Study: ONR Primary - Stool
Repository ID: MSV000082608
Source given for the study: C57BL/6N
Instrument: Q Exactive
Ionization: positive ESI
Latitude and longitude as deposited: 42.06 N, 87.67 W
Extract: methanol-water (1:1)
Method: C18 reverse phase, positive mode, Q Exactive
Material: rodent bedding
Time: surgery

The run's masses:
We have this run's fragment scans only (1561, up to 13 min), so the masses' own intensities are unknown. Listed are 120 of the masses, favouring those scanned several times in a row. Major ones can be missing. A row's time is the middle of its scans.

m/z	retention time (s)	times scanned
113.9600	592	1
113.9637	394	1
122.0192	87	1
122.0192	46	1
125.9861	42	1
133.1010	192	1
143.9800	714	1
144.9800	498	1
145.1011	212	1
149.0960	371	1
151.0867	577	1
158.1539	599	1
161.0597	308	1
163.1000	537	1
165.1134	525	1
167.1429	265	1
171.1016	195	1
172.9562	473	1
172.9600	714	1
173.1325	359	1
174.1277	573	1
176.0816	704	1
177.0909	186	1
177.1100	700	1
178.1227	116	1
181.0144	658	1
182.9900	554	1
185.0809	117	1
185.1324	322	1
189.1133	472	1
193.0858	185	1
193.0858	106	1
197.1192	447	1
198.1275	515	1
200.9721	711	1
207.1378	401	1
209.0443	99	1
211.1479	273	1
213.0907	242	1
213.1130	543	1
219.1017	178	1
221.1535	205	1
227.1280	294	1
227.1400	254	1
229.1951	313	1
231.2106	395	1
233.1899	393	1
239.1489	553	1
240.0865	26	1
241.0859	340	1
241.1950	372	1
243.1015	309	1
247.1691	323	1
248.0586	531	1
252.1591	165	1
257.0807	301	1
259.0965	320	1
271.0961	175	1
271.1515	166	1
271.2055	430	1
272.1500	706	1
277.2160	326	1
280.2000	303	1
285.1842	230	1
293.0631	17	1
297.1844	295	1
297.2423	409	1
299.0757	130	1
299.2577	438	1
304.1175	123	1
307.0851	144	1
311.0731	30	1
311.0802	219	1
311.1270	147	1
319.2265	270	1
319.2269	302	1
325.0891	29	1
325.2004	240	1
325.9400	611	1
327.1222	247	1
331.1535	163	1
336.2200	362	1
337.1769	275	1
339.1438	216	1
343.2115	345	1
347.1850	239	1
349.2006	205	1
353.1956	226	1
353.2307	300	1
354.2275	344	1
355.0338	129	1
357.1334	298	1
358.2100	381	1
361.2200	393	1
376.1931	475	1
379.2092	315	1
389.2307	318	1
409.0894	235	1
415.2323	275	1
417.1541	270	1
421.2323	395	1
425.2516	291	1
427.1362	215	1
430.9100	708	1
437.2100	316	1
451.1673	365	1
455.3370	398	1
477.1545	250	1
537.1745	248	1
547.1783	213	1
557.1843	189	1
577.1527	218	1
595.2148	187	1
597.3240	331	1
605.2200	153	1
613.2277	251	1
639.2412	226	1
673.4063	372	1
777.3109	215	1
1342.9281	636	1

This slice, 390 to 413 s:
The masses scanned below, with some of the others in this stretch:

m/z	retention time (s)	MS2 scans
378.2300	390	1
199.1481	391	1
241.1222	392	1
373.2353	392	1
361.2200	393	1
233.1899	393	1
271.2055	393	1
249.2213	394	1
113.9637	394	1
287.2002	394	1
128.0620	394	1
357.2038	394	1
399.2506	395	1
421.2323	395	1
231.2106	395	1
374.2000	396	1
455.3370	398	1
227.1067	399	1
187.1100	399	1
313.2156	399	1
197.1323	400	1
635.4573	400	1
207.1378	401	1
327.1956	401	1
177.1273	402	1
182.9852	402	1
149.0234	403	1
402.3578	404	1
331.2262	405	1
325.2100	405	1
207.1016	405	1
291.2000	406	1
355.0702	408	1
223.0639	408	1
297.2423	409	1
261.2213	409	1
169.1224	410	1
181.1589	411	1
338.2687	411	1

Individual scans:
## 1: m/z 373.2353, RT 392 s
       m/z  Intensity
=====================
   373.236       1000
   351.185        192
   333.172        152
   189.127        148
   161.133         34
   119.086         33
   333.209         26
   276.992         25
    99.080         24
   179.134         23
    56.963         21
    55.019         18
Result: Low-mass fragments fit 119.086 C9H11+, 99.080 C6H11O+. No confident formula. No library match.

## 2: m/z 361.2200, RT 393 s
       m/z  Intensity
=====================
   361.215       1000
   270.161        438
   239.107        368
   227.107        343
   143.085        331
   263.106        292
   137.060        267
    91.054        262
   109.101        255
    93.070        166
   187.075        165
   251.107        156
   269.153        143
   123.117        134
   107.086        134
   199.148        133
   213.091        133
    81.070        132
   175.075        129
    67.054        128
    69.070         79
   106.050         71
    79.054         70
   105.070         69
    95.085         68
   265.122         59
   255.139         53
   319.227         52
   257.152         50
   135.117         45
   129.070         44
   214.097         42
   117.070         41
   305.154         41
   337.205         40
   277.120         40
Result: Low-mass fragments fit 143.085 C11H11+, 137.060 C8H9O2+, 135.117 C10H15+, 129.070 C10H9+, 123.117 C9H15+, 117.070 C9H9+, 109.101 C8H13+, 107.086 C8H11+, 106.050 C3H8NO3+, 105.070 C8H9+, 95.085 C7H11+, 93.070 C7H9+, 91.054 C7H7+, 81.070 C6H9+, 79.054 C6H7+, 69.070 C5H9+, 67.054 C5H7+. No confident formula. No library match.

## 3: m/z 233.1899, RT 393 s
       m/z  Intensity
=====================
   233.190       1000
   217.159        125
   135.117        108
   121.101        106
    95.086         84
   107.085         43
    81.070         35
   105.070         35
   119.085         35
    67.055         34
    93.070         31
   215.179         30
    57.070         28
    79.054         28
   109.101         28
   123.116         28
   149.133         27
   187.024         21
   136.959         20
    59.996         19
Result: The ion is C16H25O+. Estimated probability 1.00.
Peak assignments:
57.070 C4H9+
67.055 C5H7+
79.054 C6H7+
81.070 C6H9+
93.070 C7H9+
95.086 C7H11+
105.070 C8H9+
107.085 C8H11+
109.101 C8H13+
119.085 C9H11+
121.101 C9H13+
123.116 C9H15+
135.117 C10H15+ (loss of C6H10O)
149.133 C11H17+ (loss of C5H8O)
215.179 C16H23+ (loss of H2O)
217.159 C15H21O+ (loss of CH4)
233.190 C16H25O+ (precursor)

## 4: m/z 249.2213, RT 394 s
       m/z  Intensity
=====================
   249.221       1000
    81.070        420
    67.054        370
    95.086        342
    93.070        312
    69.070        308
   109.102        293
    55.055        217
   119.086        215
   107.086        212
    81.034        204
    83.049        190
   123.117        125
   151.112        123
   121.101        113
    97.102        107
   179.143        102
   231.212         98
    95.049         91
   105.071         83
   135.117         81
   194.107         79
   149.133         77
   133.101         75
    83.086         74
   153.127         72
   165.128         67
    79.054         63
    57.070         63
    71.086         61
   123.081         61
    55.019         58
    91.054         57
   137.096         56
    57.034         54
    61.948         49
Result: The ion is C17H29O+. Estimated probability 1.00.
Peak assignments:
55.019 C3H3O+
55.055 C4H7+
57.034 C3H5O+
57.070 C4H9+
67.054 C5H7+
69.070 C5H9+
71.086 C5H11+
79.054 C6H7+
81.034 C5H5O+
81.070 C6H9+
83.049 C5H7O+
83.086 C6H11+
91.054 C7H7+
93.070 C7H9+
95.049 C6H7O+
95.086 C7H11+
97.102 C7H13+
105.071 C8H9+
107.086 C8H11+
109.102 C8H13+
119.086 C9H11+
121.101 C9H13+
123.081 C8H11O+
123.117 C9H15+
133.101 C10H13+
135.117 C10H15+
137.096 C9H13O+
149.133 C11H17+
151.112 C10H15O+ (loss of C7H14)
153.127 C10H17O+ (loss of C7H12)
179.143 C12H19O+ (loss of C5H10)
249.221 C17H29O+ (precursor)

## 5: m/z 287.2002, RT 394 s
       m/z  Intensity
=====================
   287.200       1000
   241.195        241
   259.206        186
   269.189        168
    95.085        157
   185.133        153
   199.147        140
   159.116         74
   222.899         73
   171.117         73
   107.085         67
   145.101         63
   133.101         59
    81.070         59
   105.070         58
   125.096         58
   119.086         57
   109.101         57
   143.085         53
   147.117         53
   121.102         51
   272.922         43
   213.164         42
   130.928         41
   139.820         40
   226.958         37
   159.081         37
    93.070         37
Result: The ion is C19H27O2+. Estimated probability 1.00.
Peak assignments:
81.070 C6H9+
93.070 C7H9+
95.085 C7H11+
105.070 C8H9+
107.085 C8H11+
109.101 C8H13+
119.086 C9H11+
121.102 C9H13+
125.096 C8H13O+
133.101 C10H13+
143.085 C11H11+
145.101 C11H13+
147.117 C11H15+
159.081 C11H11O+
159.116 C12H15+
171.117 C13H15+
185.133 C14H17+
199.147 C15H19+ (loss of C4H8O2)
213.164 C16H21+ (loss of C3H6O2)
241.195 C18H25+ (loss of CH2O2)
259.206 C18H27O+ (loss of CO)
269.189 C19H25O+ (loss of H2O)
287.200 C19H27O2+ (precursor)

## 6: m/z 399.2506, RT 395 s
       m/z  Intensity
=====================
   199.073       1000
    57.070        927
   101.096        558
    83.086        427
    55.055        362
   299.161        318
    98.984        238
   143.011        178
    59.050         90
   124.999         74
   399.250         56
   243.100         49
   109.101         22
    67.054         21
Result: [M+H]+ of C18H39O7P: Tri(butoxyethyl)phosphate, CCCCOCCOP(=O)(OCCOCCCC)OCCOCCCC. Estimated probability 0.97. Class: Organic phosphoric acids and derivatives.
Structure candidates for C18H39O7P [M+H]+, most likely first:
Tri(butoxyethyl)phosphate, CCCCOCCOP(=O)(OCCOCCCC)OCCOCCCC 0.97
not listed 0.03
Peak assignments:
55.055 C4H7+
57.070 C4H9+ (piece *CCCC)
59.050 C3H7O+
83.086 C6H11+
98.984 H4O4P+
101.096 C6H13O+ (piece *CCOCCCC)
124.999 C2H6O4P+
143.011 C2H8O5P+
199.073 C6H16O5P+
243.100 C8H20O6P+
299.161 C12H28O6P+ (piece *OP(=O)(OCCOCCCC)OCCOCCCC)
399.250 C18H40O7P+ (precursor)

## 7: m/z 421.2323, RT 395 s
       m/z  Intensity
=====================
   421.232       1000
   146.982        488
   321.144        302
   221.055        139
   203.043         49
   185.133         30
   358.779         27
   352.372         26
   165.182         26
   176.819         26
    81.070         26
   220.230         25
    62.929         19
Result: Elutes with scan 6, and the two masses fit one molecule, C18H39O7P, as [M+H]+ there and [M+Na]+ here. So this ion is probably C18H39NaO7P+.
Structure candidates for C18H39O7P [M+Na]+, most likely first:
Tri(butoxyethyl)phosphate, CCCCOCCOP(=O)(OCCOCCCC)OCCOCCCC 0.17
not listed 0.83
Peak assignments:
81.070 C6H9+
146.982 C2H5NaO4P+
185.133 C14H17+
221.055 C6H15NaO5P+
321.144 C12H27NaO6P+
421.232 C18H39NaO7P+ (precursor)

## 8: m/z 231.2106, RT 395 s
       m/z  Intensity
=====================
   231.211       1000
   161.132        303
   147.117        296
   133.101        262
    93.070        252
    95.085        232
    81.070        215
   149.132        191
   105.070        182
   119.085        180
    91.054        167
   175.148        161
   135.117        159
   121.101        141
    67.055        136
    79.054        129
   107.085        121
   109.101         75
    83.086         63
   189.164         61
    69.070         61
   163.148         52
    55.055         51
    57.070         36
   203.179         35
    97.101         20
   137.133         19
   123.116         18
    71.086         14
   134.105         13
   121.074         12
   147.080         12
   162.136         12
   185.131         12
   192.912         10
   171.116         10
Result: The ion is C17H27+. Estimated probability 1.00.
Peak assignments:
55.055 C4H7+
57.070 C4H9+
67.055 C5H7+
69.070 C5H9+
71.086 C5H11+
79.054 C6H7+
81.070 C6H9+
83.086 C6H11+
91.054 C7H7+
93.070 C7H9+
95.085 C7H11+
97.101 C7H13+
105.070 C8H9+
107.085 C8H11+
109.101 C8H13+
119.085 C9H11+
121.101 C9H13+
123.116 C9H15+
133.101 C10H13+ (loss of C7H14)
135.117 C10H15+ (loss of C7H12)
137.133 C10H17+ (loss of C7H10)
147.117 C11H15+ (loss of C6H12)
149.132 C11H17+ (loss of C6H10)
161.132 C12H17+ (loss of C5H10)
163.148 C12H19+ (loss of C5H8)
175.148 C13H19+ (loss of C4H8)
189.164 C14H21+ (loss of C3H6)
203.179 C15H23+ (loss of C2H4)
231.211 C17H27+ (precursor)

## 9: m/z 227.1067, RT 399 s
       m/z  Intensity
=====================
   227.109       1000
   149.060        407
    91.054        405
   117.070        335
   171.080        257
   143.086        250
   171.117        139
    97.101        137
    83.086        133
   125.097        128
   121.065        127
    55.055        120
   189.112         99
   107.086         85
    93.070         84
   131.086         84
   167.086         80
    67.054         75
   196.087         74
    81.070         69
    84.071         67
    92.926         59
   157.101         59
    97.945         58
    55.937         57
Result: Mass differences fit C2H4O2 to 167.086, C6H6 to 149.060. Formula candidates: C15H15O2+ 0.87. Under C15H15O2+: peaks explained: 171.117 C13H15+, 171.080 C12H11O+, 167.086 C13H11+, 157.101 C12H13+, 149.060 C9H9O2+, 143.086 C11H11+, 131.086 C10H11+, 121.065 C8H9O+, 117.070 C9H9+, 107.086 C8H11+, 93.070 C7H9+, 91.054 C7H7+, 81.070 C6H9+, 67.054 C5H7+, 55.055 C4H7+. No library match.

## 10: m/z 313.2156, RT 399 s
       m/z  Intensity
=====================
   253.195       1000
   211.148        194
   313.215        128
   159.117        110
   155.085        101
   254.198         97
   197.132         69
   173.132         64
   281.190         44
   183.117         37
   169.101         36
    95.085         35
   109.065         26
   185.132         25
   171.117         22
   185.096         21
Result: The ion is C21H29O2+. Estimated probability 1.00. Class: Prenol lipids.
Peak assignments:
155.085 C12H11+
159.117 C12H15+
173.132 C13H17+
197.132 C15H17+
211.148 C16H19+
253.195 C19H25+ (loss of C2H4O2)
281.190 C20H25O+ (loss of CH4O)
313.215 C21H29O2+ (precursor)

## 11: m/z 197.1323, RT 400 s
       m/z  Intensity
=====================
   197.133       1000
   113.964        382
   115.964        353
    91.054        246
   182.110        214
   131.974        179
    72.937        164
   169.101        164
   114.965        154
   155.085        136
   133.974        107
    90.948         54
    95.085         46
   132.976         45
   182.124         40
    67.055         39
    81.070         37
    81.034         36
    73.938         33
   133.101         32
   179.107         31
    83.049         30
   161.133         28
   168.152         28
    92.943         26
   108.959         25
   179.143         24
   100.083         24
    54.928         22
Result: Ion formula probably C15H17+. A better scan would help confirm this.

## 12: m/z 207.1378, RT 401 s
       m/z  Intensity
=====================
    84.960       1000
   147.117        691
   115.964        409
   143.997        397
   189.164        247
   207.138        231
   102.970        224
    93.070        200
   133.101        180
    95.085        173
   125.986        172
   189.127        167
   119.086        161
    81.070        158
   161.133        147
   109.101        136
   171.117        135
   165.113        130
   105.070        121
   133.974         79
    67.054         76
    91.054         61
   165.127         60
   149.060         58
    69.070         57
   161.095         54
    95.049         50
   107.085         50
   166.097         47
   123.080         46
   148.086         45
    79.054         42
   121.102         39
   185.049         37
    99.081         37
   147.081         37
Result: Ion C13H19O2+, likely [M+H]+ of C13H18O2; structure open.

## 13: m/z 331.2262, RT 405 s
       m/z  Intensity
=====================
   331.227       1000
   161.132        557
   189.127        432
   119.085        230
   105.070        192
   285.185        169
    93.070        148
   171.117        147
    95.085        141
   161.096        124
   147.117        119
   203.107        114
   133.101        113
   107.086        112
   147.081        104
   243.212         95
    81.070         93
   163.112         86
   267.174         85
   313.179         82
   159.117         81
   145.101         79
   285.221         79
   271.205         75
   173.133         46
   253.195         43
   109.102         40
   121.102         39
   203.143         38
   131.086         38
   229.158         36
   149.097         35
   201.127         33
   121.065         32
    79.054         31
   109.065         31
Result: The ion is C21H31O3+. Estimated probability 1.00. Class: Prenol lipids.
Peak assignments:
79.054 C6H7+
81.070 C6H9+
93.070 C7H9+
95.085 C7H11+
105.070 C8H9+
107.086 C8H11+
109.065 C7H9O+
109.102 C8H13+
119.085 C9H11+
121.065 C8H9O+
121.102 C9H13+
131.086 C10H11+
133.101 C10H13+
145.101 C11H13+
147.081 C10H11O+
147.117 C11H15+
149.097 C10H13O+
159.117 C12H15+
161.096 C11H13O+
161.132 C12H17+
163.112 C11H15O+
171.117 C13H15+
173.133 C13H17+
189.127 C13H17O+
201.127 C14H17O+
203.107 C13H15O2+
203.143 C14H19O+
229.158 C16H21O+
243.212 C18H27+ (loss of C3H4O3)
253.195 C19H25+ (loss of C2H6O3)
267.174 C19H23O+
271.205 C19H27O+ (loss of C2H4O2)
285.185 C19H25O2+ (loss of C2H6O)
285.221 C20H29O+ (loss of CH2O2)
331.227 C21H31O3+ (precursor)

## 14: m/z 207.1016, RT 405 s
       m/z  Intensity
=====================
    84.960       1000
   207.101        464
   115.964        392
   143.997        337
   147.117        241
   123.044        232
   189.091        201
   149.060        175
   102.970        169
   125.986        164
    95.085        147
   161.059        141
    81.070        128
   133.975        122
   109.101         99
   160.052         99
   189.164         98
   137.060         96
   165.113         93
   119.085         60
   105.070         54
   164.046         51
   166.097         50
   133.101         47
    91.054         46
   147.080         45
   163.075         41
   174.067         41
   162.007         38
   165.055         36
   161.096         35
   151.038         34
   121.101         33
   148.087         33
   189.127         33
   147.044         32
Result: The ion is C12H15O3+. Some main peaks are unassigned, so the spectrum may be mixed.

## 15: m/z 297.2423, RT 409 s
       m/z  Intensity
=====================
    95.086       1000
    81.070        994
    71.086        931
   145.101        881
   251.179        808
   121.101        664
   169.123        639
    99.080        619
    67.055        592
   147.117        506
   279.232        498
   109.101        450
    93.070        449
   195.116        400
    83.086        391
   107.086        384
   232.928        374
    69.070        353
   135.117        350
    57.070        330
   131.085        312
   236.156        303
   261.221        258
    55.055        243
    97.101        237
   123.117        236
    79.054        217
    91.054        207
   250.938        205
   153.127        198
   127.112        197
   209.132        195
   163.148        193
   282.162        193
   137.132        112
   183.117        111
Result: The ion is C18H33O3+. Estimated probability 1.00.
Peak assignments:
55.055 C4H7+
57.070 C4H9+
67.055 C5H7+
69.070 C5H9+
71.086 C5H11+
79.054 C6H7+
81.070 C6H9+
83.086 C6H11+
91.054 C7H7+
93.070 C7H9+
95.086 C7H11+
97.101 C7H13+
99.080 C6H11O+
107.086 C8H11+
109.101 C8H13+
121.101 C9H13+
123.117 C9H15+
127.112 C8H15O+
131.085 C10H11+
135.117 C10H15+
137.132 C10H17+
145.101 C11H13+
147.117 C11H15+
153.127 C10H17O+
163.148 C12H19+
169.123 C10H17O2+
261.221 C18H29O+ (loss of 2 H2O)
279.232 C18H31O2+ (loss of H2O)

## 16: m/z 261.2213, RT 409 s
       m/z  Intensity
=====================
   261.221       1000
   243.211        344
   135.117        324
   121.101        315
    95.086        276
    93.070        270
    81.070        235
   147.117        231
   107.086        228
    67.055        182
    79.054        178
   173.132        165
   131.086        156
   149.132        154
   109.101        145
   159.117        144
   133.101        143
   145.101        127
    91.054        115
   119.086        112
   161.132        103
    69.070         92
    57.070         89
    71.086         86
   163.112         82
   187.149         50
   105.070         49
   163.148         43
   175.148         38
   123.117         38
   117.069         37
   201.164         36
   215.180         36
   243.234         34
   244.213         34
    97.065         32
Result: The ion is C18H29O+. Estimated probability 1.00. Class: Fatty Acyls.
Peak assignments:
57.070 C4H9+
67.055 C5H7+
69.070 C5H9+
71.086 C5H11+
79.054 C6H7+
81.070 C6H9+
91.054 C7H7+
93.070 C7H9+
95.086 C7H11+
97.065 C6H9O+
105.070 C8H9+
107.086 C8H11+
109.101 C8H13+
117.069 C9H9+
119.086 C9H11+
121.101 C9H13+
123.117 C9H15+
131.086 C10H11+
133.101 C10H13+
135.117 C10H15+
145.101 C11H13+
147.117 C11H15+
149.132 C11H17+
159.117 C12H15+
161.132 C12H17+
163.112 C11H15O+ (loss of C7H14)
163.148 C12H19+ (loss of C6H10O)
173.132 C13H17+ (loss of C5H12O)
175.148 C13H19+ (loss of C5H10O)
187.149 C14H19+ (loss of C4H10O)
201.164 C15H21+ (loss of C3H8O)
215.180 C16H23+ (loss of C2H6O)
243.211 C18H27+ (loss of H2O)
261.221 C18H29O+ (precursor)

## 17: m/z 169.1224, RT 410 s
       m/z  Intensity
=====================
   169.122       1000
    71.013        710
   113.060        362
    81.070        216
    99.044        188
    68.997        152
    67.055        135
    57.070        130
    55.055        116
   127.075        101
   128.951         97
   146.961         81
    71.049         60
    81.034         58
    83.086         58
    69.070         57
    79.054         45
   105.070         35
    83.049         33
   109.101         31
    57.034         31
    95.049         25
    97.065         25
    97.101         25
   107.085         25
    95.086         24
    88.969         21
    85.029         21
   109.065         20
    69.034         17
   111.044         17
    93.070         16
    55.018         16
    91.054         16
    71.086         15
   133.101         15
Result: The ion is C10H17O2+. Estimated probability 1.00.
Peak assignments:
55.055 C4H7+
57.034 C3H5O+
57.070 C4H9+
67.055 C5H7+
68.997 C3HO2+
69.070 C5H9+
71.013 C3H3O2+ (loss of C7H14)
71.049 C4H7O+ (loss of C6H10O)
79.054 C6H7+ (loss of C4H10O2)
81.034 C5H5O+ (loss of C5H12O)
81.070 C6H9+ (loss of C4H8O2)
83.049 C5H7O+ (loss of C5H10O)
83.086 C6H11+ (loss of C4H6O2)
99.044 C5H7O2+ (loss of C5H10)
105.070 C8H9+
109.101 C8H13+ (loss of C2H4O2)
113.060 C6H9O2+ (loss of C4H8)
127.075 C7H11O2+ (loss of C3H6)
169.122 C10H17O2+ (precursor)

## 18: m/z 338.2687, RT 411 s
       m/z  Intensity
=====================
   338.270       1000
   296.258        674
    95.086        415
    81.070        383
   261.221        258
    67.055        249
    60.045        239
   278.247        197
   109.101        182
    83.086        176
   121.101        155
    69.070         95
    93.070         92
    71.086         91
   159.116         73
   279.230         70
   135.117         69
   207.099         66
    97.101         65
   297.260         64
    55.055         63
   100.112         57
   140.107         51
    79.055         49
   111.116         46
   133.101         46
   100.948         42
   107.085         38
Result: The ion is C20H36NO3+. Estimated probability 0.99.
Peak assignments:
55.055 C4H7+
60.045 C2H6NO+
67.055 C5H7+
69.070 C5H9+
71.086 C5H11+
79.055 C6H7+
81.070 C6H9+
83.086 C6H11+
93.070 C7H9+
95.086 C7H11+
97.101 C7H13+
100.112 C6H14N+
107.085 C8H11+
109.101 C8H13+
111.116 C8H15+
121.101 C9H13+
133.101 C10H13+
135.117 C10H15+
140.107 C8H14NO+
159.116 C12H15+
261.221 C18H29O+ (loss of C2H7NO2)
278.247 C18H32NO+ (loss of C2H4O2)
296.258 C18H34NO2+ (loss of C2H2O)
338.270 C20H36NO3+ (precursor)

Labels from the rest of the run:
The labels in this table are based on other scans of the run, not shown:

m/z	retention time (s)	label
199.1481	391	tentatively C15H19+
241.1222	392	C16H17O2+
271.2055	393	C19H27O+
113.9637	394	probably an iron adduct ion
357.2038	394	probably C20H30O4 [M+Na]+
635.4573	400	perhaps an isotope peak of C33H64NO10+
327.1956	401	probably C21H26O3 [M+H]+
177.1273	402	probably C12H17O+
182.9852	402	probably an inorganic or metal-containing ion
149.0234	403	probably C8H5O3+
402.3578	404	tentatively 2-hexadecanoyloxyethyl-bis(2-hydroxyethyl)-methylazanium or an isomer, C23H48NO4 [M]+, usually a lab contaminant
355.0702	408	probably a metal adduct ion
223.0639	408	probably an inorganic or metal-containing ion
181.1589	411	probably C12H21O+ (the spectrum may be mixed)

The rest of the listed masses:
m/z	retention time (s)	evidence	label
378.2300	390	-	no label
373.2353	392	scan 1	no label
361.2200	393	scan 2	no label
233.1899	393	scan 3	C16H25O+
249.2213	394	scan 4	C17H29O+
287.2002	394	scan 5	C19H27O2+
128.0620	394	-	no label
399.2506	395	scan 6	Tri(butoxyethyl)phosphate, C18H39O7P [M+H]+, usually a lab contaminant
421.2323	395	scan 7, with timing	probably [M+Na]+ of the molecule that gives 399.2506 (Tri(butoxyethyl)phosphate), usually a lab contaminant
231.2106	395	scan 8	C17H27+
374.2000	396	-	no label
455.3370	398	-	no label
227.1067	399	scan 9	no label
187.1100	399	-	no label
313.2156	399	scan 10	C21H29O2+
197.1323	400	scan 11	tentatively C15H17+
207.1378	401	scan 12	probably C13H18O2 [M+H]+
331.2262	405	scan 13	C21H31O3+
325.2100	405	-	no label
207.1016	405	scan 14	probably C12H15O3+ (the spectrum may be mixed)
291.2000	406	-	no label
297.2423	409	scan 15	C18H33O3+
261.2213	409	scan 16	C18H29O+
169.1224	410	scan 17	C10H17O2+
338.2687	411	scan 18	C20H36NO3+

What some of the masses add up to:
- At 395 s, 2 masses probably come from one molecule, Tri(butoxyethyl)phosphate (C18H39O7P), usually a lab contaminant: 399.2506 [M+H]+ and 421.2323 [M+Na]+.